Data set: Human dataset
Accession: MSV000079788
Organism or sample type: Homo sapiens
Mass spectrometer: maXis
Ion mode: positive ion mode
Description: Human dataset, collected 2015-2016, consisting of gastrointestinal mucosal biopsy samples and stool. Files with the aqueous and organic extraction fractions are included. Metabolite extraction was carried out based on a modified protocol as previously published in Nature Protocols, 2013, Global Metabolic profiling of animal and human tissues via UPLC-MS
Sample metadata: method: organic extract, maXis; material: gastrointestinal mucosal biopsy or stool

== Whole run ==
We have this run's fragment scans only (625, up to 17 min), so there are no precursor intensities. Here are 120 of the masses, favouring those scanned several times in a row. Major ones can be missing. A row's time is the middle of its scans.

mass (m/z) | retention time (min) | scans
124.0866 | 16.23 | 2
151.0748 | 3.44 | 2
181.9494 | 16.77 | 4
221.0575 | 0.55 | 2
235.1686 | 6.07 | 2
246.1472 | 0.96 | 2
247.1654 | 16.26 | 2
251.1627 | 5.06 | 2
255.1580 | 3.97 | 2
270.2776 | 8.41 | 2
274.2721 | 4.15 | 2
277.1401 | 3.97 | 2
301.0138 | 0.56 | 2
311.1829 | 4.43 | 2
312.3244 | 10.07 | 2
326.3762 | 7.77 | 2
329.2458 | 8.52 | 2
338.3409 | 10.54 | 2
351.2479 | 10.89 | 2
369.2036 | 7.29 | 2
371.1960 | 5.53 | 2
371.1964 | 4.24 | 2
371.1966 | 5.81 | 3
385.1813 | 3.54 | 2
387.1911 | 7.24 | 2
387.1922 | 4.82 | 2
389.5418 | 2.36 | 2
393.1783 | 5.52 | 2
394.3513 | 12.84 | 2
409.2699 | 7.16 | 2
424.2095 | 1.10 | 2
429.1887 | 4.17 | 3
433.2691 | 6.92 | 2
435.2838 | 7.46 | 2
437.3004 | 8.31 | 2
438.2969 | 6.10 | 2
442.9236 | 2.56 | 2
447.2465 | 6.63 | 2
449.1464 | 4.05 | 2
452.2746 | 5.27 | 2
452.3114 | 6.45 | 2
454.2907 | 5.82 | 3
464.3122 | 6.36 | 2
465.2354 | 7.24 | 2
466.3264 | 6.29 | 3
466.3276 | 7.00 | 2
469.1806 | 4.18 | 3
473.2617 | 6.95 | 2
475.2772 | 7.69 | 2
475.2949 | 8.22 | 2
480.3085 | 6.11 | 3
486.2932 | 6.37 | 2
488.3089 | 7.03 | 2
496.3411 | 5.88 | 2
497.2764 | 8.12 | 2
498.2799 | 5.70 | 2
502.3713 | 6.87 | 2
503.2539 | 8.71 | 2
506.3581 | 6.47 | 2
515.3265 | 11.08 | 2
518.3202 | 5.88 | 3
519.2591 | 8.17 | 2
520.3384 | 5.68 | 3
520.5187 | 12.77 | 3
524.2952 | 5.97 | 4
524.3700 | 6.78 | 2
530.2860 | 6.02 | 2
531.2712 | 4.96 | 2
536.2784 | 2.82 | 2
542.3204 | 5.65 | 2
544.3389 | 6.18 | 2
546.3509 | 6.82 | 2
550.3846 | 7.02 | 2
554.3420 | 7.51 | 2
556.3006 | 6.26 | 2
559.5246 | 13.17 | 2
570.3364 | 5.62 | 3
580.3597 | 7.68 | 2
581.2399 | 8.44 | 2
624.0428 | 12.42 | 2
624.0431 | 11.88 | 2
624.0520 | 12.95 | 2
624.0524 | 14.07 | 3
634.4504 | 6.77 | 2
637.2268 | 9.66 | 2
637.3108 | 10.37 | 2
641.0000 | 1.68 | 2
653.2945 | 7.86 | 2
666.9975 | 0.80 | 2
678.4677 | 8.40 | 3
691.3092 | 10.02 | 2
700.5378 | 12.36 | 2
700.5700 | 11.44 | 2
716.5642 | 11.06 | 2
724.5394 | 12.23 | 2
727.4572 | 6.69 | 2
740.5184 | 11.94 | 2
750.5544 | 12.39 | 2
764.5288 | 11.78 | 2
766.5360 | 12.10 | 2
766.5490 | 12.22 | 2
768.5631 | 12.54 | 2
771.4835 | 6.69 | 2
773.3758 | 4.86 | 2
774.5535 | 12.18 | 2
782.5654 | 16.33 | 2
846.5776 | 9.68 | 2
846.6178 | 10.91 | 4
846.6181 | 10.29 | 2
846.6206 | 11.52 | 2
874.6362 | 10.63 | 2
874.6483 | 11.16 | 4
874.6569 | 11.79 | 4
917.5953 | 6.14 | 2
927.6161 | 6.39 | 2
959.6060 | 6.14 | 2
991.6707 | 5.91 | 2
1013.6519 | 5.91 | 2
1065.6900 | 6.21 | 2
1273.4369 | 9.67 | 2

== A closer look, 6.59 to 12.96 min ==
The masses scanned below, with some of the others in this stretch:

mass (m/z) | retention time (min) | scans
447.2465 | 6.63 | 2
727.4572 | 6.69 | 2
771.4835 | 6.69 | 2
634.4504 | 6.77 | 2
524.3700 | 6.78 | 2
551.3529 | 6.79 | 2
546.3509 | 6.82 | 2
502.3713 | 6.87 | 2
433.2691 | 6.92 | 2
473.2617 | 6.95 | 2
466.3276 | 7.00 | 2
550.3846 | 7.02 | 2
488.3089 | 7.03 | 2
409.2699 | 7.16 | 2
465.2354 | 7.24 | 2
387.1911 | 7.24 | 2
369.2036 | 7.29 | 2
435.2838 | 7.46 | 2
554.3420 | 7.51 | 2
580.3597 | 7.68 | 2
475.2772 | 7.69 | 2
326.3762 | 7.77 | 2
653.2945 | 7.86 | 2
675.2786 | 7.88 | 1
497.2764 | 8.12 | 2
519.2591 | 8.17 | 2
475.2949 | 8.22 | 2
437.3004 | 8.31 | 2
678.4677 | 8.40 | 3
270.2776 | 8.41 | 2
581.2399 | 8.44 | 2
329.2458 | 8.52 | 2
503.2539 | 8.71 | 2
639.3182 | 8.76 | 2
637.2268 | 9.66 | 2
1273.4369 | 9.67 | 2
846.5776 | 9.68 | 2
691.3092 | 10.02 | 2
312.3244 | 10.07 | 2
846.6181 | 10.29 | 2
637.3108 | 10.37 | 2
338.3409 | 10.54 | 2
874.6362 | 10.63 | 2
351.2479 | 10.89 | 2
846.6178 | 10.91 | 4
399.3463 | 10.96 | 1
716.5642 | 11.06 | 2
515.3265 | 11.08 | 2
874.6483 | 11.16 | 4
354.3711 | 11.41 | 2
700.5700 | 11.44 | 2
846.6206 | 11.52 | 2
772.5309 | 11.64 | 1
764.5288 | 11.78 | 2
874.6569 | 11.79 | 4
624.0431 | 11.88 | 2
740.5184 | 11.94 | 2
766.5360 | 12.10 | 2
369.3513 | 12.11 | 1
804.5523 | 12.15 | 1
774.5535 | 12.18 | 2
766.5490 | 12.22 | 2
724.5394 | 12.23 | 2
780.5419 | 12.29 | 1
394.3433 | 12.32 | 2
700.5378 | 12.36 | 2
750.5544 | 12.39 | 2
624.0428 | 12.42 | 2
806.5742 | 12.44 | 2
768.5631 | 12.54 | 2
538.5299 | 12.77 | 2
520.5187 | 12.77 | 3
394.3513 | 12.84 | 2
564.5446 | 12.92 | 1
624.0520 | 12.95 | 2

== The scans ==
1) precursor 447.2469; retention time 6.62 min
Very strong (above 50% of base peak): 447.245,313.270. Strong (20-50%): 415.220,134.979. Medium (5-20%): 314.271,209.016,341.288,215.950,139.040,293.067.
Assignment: Best ion formula, uncertain: C20H41NaO7P+. A better scan would help confirm this.

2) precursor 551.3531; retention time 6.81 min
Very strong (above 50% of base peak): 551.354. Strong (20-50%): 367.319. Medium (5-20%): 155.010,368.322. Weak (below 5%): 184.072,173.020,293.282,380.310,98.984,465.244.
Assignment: Best ion formula, uncertain: C29H52NaO8+. This ion alone may not settle the call.
Peaks: 293.282 C20H37O+; 465.244 C23H38NaO8+ loss of C6H14; 551.354 precursor

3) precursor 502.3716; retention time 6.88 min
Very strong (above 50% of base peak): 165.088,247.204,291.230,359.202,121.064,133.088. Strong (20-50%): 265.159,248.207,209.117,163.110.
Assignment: Ion formula C27H52NO7+; adduct and structure open. Much of the strong signal is not assigned to this ion.

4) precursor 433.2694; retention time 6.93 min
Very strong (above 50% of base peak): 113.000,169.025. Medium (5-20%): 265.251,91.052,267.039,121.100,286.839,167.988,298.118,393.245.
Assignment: Best ion formula, uncertain: C22H42O6P+.
Peaks: 113.000 CH6O4P+; 121.100 C9H13+; 169.025 C4H10O5P+; 265.251 C18H33O+
Possible structures (probability): 0.36 CCCCCCCCC=CCCCCCCCC(=O)OCC1COP(=O)(OC)O1 as [M+H]+; 0.05 (2-methoxy-3-phosphonooxypropyl) (Z)-octadec-9-enoate, CCCCCCCCC=CCCCCCCCC(=O)OCC(COP(=O)(O)O)OC as [M+H-H2O]+; 0.59 other

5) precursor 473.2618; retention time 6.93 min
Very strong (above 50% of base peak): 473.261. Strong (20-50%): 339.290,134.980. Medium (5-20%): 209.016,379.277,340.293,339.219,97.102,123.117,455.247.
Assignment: Best ion formula, uncertain: C22H43NaO7P+.

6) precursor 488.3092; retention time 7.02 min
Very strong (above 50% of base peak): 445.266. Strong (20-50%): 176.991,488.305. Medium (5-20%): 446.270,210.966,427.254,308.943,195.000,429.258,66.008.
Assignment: A weak lead: LPE O-18:1, C23H48NO6P, [M+Na]+.
Peaks: 176.991 C3H7NaO5P+; 427.254 C21H41NaO5P+ loss of C2H7NO; 445.266 C21H43NaO6P+ loss of C2H5N; 488.305 precursor

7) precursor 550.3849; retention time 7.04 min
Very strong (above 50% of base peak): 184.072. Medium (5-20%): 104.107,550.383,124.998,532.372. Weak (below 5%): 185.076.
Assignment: lysophosphatidylcholine; LPC 20:1; C28H56NO7P; [M+H]+.
Peaks: 104.107 C5H14NO+; 124.998 C2H6O4P+; 532.372 C28H55NO6P+ loss of H2O; 550.383 precursor

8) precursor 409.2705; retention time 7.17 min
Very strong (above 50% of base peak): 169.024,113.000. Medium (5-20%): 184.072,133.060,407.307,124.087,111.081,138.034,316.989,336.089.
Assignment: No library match. No confident formula. Fragments with one fitting formula: 111.081 C7H11O+.

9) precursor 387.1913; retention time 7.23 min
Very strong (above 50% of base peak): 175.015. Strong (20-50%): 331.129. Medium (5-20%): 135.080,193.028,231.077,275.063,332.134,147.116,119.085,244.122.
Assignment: Best ion formula, uncertain: C21H27N2O5+. A better scan would help confirm this.
Peaks: 119.085 C9H11+; 135.080 C9H11O+; 147.116 C11H15+; 231.077 C12H11N2O3+; 244.122 C19H16+•; 331.129 C17H19N2O5+ loss of C4H8

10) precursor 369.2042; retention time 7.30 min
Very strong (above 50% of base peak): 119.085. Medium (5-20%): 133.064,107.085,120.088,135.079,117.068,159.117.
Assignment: Ion formula C23H29O4+; adduct and structure open. Likely class: Benzene and substituted derivatives.
Peaks: 107.085 C8H11+; 119.085 C9H11+; 133.064 C9H9O+; 135.079 C9H11O+; 159.117 C12H15+
Possible structures for C23H28O4 [M+H]+ (probability): 0.06 Cc1ccc(C2OCC3(CO2)COC(c2ccc(C)cc2C)OC3)c(C)c1; 0.05 Cc1cc(C)cc(C2OCC3(CO2)COC(c2cc(C)cc(C)c2)OC3)c1; 0.05 Cc1ccc(C2OCC3(CO2)COC(c2ccc(C)c(C)c2)OC3)cc1C (in silico); 0.04 Cc1ccc(C)c(C2OCC3(CO2)COC(c2cc(C)ccc2C)OC3)c1; 0.03 Cc1cccc(C)c1C1OCC2(CO1)COC(c1c(C)cccc1C)OC2; 0.77 other

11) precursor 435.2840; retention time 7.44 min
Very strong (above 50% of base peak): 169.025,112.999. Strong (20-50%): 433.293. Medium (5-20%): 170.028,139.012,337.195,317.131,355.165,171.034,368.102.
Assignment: Best ion formula, uncertain: C22H44O6P+. A better scan would help confirm this.
Peaks: 112.999 CH6O4P+; 169.025 C4H10O5P+
Possible structures (probability): 0.15 CCCCCCCCCCCCCCCCCC(=O)OCC(O)COP(=O)(O)OC as [M+H-H2O]+; 0.04 (4-octadecanoyloxy-3-oxobutyl)phosphonic acid, CCCCCCCCCCCCCCCCCC(=O)OCC(=O)CCP(=O)(O)O as [M+H]+; 0.81 other

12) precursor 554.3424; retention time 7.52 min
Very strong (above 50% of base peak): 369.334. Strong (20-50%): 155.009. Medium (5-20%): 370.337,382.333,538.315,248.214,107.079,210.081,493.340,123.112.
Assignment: Ion formula C26H53NO9P+; adduct and structure open. Likely class: Glycerophospholipids.
Peaks: 155.009 C3H8O5P+; 369.334 C23H45O3+

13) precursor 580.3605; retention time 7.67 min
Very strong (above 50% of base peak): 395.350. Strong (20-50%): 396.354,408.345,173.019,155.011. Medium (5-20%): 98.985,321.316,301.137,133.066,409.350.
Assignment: Likely the lipid LPS 22:1 (C28H54NO9P, [M+H]+).
Peaks: 173.019 C3H10O6P+; 395.350 C25H47O3+; 408.345 C25H46NO3+

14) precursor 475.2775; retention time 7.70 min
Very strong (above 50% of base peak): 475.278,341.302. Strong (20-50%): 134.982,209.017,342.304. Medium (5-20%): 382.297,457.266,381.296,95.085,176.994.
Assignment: [M+Na]+ of C22H45O7P; a weak lead is CCCCCCCCCCCCCCCCCC(=O)OCC(O)COP(=O)(O)OC or something close to it. Likely class: Glycerophospholipids.
Peaks: 95.085 C7H11+; 134.982 CH5NaO4P+; 209.017 C4H11NaO6P+; 341.302 C21H41O3+; 381.296 C21H42NaO4+ loss of CH3O3P; 457.266 C22H43NaO6P+ loss of H2O; 475.278 precursor

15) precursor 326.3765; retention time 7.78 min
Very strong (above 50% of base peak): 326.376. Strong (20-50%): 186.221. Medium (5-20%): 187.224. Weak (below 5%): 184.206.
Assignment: [M]+ of C22H48N; a weak lead is Didecyl-dimethylammonium, CCCCCCCCCC[N+](C)(C)CCCCCCCCCC or something close to it. Likely class: Organonitrogen compounds. A better scan would help confirm this.
Peaks: 184.206 C12H26N+; 186.221 C12H28N+; 326.376 precursor

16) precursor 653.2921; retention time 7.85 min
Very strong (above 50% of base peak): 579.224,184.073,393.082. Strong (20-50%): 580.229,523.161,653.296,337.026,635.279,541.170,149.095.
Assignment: Formula only (level 4): C36H35F3N8O, [M+H]+.
Peaks: 523.161 C30H20F3N5O+•; 541.170 C28H20F3N8O+; 579.224 C34H28F3N5O+•; 635.279 C36H34F3N8+ loss of H2O; 653.296 precursor

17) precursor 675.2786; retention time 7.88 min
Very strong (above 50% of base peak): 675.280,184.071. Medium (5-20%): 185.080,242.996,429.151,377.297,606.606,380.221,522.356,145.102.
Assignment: Elutes with scan 16, and together they fit one molecule, C36H35F3N8O, as [M+H]+ there and [M+Na]+ here. From this scan alone: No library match. No confident formula.

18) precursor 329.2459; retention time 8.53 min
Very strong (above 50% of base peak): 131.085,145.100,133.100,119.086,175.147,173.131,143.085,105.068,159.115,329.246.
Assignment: Ion formula C22H33O2+; adduct and structure open. Likely class: Fatty Acyls.
Peaks: 131.085 C10H11+; 133.100 C10H13+; 143.085 C11H11+; 145.100 C11H13+; 159.115 C12H15+; 173.131 C13H17+; 175.147 C13H19+; 329.246 precursor

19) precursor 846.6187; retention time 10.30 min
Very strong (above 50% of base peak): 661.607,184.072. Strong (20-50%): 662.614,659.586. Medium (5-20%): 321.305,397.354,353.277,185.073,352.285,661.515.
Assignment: Lipid: PS 40:1 (C46H88NO10P, [M+H]+).
Peaks: 661.515 C37H74O7P+; 661.607 C43H81O4+; 662.614 C39H85NO4P+

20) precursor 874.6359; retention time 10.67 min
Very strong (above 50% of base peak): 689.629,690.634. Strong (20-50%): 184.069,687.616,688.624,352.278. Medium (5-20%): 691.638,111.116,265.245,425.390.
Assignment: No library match. No confident formula. Fragments with one fitting formula: 111.116 C8H15+.

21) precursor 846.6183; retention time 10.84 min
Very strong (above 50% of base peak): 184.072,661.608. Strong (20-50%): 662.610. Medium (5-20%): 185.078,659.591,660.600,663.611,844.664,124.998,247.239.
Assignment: phosphatidylserine; PS 40:1; C46H88NO10P; [M+H]+.
Peaks: 659.591 C43H79O4+; 660.600 C39H83NO4P+; 661.608 C43H81O4+

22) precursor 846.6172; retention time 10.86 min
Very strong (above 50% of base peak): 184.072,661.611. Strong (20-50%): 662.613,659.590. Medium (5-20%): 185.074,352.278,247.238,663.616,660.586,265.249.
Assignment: Fragments are those of a phosphatidylserine. Mass fits PS 40:1, C46H88NO10P, as [M+H]+.
Peaks: 661.611 C43H81O4+

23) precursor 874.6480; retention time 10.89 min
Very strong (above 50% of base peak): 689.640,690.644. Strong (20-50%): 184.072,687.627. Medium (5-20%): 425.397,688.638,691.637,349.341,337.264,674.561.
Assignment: phosphatidylserine; PS 42:1; C48H92NO10P; [M+H]+. Only the total of carbons and double bonds is known.
Peaks: 425.397 C27H53O3+; 687.627 C45H83O4+; 688.638 C41H86NO6+; 689.640 C45H85O4+

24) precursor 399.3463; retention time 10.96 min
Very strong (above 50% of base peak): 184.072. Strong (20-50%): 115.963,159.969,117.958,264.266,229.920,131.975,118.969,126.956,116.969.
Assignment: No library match. No confident formula.

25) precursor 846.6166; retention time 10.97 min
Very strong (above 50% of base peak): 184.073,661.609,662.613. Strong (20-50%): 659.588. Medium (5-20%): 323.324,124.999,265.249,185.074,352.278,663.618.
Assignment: [M+H]+ of PS 40:1, C46H88NO10P (rule-based lipid annotation).
Peaks: 661.609 C43H81O4+

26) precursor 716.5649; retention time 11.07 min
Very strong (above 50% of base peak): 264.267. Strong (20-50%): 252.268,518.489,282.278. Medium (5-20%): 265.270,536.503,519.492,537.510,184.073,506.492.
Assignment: Ion C40H78NO9+, likely [M+H]+ of C40H77NO9; structure open. Likely class: Sphingolipids.
Peaks: 252.268 C17H34N+; 264.267 C18H34N+; 282.278 C18H36NO+; 506.492 C33H64NO2+; 518.489 C34H64NO2+; 536.503 C34H66NO3+

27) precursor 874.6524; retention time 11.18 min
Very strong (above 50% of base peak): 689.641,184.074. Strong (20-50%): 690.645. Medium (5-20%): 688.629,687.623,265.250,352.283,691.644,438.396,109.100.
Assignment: PS 42:1, C48H92NO10P, [M+H]+; phosphatidylserine by its class-specific fragments.
Peaks: 109.100 C8H13+; 265.250 C18H33O+; 352.283 C21H38NO3+; 687.623 C45H83O4+; 688.629 C41H87NO4P+; 689.641 C45H85O4+

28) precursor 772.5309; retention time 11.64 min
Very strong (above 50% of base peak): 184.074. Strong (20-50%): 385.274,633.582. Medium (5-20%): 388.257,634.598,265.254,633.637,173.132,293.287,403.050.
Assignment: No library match. No confident formula. Fragments with one fitting formula: 173.132 C13H17+.

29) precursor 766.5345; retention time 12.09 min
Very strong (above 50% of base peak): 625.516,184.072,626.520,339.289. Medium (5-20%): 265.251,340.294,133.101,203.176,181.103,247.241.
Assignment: Ion formula C43H77NO8P+; adduct and structure open. Likely class: Glycerophospholipids.
Peaks: 133.101 C10H13+; 247.241 C18H31+; 265.251 C18H33O+; 339.289 C21H39O3+; 625.516 C41H69O4+; 626.520 C41H70O4+•

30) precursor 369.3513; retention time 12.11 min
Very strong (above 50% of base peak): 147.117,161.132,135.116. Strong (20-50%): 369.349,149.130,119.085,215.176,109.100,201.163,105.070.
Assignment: Ion formula C27H45+; adduct and structure open. Likely class: Steroids and steroid derivatives.
Peaks: 105.070 C8H9+; 109.100 C8H13+; 119.085 C9H11+; 135.116 C10H15+; 147.117 C11H15+; 161.132 C12H17+; 201.163 C15H21+; 369.349 precursor

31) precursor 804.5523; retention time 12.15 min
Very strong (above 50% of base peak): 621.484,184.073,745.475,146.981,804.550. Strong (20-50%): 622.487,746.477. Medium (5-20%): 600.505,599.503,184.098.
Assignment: Ion formula C44H80NNaO8P+; adduct and structure open. Likely class: Glycerophospholipids.
Peaks: 146.981 C2H5NaO4P+; 600.505 C33H72NNaO4P+; 745.475 C41H71NaO8P+ loss of C3H9N; 804.550 precursor

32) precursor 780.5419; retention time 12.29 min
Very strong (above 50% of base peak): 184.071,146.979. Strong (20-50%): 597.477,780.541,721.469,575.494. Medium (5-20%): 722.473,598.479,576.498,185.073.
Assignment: Ion formula C42H80NNaO8P+; adduct and structure open. Likely class: Glycerophospholipids.
Peaks: 722.473 C38H70NNaO8P+ loss of C4H10; 780.541 precursor

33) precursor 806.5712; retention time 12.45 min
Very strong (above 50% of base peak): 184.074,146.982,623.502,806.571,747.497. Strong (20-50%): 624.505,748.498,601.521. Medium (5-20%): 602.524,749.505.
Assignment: Ion C46H81NO8P+, likely [M+H]+ of C46H80NO8P; structure open. Likely class: Glycerophospholipids.
Peaks: 749.505 C43H74O8P+ loss of C3H7N; 806.571 precursor

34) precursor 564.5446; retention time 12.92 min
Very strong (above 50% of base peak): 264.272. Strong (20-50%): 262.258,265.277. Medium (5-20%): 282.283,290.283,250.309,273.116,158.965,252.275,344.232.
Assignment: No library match. No confident formula.

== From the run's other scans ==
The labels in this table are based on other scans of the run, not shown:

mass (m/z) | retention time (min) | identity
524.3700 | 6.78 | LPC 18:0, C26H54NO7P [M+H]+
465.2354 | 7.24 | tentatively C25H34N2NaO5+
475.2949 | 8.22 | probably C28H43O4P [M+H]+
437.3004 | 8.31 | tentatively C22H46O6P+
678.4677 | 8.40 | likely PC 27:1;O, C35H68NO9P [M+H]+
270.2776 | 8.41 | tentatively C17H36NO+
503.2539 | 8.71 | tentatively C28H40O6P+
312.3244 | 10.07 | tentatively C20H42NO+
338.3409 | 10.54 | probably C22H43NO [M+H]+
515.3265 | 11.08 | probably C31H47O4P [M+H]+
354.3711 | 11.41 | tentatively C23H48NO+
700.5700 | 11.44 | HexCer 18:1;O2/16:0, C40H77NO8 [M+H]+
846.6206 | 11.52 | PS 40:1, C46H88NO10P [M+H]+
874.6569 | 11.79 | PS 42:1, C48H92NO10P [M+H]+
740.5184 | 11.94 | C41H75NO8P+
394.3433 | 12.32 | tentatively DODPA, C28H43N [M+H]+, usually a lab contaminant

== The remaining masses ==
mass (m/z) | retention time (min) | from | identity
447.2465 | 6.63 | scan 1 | tentatively C20H41NaO7P+
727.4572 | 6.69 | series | likely a PEG-type polymer or detergent, one of a series with steps of C2H4O
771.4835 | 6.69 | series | likely a PEG-type polymer or detergent, one of a series with steps of C2H4O
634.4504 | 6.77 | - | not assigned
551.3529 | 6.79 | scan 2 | tentatively C29H52NaO8+, in a PEG-type series, so probably a contaminant
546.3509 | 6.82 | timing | probably [M+Na]+ of the molecule that gives 524.3700 (LPC 18:0)
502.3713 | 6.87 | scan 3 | probably C27H52NO7+ (the spectrum may be mixed)
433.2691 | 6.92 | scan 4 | tentatively C22H42O6P+
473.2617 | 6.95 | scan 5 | tentatively C22H43NaO7P+
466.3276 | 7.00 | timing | probably [M+H]+ of the molecule that gives 488.3089 (tentatively LPE O-18:1)
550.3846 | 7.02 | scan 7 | LPC 20:1, C28H56NO7P [M+H]+
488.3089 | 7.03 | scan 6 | tentatively LPE O-18:1, C23H48NO6P [M+Na]+
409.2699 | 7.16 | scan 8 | not assigned
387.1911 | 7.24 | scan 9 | tentatively C21H27N2O5+
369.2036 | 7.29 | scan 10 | C23H29O4+
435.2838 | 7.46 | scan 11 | tentatively C22H44O6P+
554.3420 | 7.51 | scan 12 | C26H53NO9P+
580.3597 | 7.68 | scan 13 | likely LPS 22:1, C28H54NO9P [M+H]+
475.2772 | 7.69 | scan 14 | tentatively CCCCCCCCCCCCCCCCCC(=O)OCC(O)COP(=O)(O)OC or an isomer, C22H45O7P [M+Na]+
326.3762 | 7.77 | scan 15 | tentatively Didecyl-dimethylammonium or an isomer, C22H48N [M]+, usually a lab contaminant
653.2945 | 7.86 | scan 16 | probably C36H35F3N8O [M+H]+
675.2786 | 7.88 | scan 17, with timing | probably [M+Na]+ of the molecule that gives 653.2945 (C36H35F3N8O)
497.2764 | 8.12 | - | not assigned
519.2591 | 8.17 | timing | probably [M+2Na-H]+ of the molecule that gives 475.2949 (C28H43O4P)
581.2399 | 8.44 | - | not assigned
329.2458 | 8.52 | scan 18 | C22H33O2+
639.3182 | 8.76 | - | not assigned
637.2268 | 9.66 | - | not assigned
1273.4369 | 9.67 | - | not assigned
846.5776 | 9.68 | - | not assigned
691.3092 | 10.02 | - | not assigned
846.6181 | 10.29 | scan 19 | PS 40:1, C46H88NO10P [M+H]+
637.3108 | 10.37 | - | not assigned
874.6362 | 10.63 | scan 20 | not assigned
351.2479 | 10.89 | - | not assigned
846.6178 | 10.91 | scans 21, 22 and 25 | PS 40:1, C46H88NO10P [M+H]+
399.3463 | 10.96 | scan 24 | not assigned
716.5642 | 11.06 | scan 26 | probably C40H77NO9 [M+H]+
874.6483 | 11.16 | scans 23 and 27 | PS 42:1, C48H92NO10P [M+H]+
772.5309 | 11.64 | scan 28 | not assigned
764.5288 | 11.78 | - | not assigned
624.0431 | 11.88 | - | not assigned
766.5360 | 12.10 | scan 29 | C43H77NO8P+
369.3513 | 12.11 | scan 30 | C27H45+
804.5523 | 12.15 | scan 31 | C44H80NNaO8P+
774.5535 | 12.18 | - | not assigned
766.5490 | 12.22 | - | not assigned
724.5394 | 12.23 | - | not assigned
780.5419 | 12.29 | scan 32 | C42H80NNaO8P+
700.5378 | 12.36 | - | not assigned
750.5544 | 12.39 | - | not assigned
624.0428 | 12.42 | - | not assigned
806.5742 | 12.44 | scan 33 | probably C46H80NO8P [M+H]+
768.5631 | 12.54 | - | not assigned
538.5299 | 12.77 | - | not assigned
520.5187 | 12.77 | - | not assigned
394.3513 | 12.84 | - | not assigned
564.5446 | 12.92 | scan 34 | not assigned
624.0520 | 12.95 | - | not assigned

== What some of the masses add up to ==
- At 6.78 min, 2 masses probably come from one molecule, LPC 18:0 (C26H54NO7P): 524.3700 [M+H]+ and 546.3509 [M+Na]+.
- At 7.03 min, 2 masses probably come from one molecule, tentatively LPE O-18:1 (C23H48NO6P): 488.3089 [M+Na]+ and 466.3276 [M+H]+.
- At 7.86 min, 2 masses probably come from one molecule, C36H35F3N8O: 653.2945 [M+H]+ and 675.2786 [M+Na]+.
- At 8.22 min, 2 masses probably come from one molecule, C28H43O4P: 475.2949 [M+H]+ and 519.2591 [M+2Na-H]+.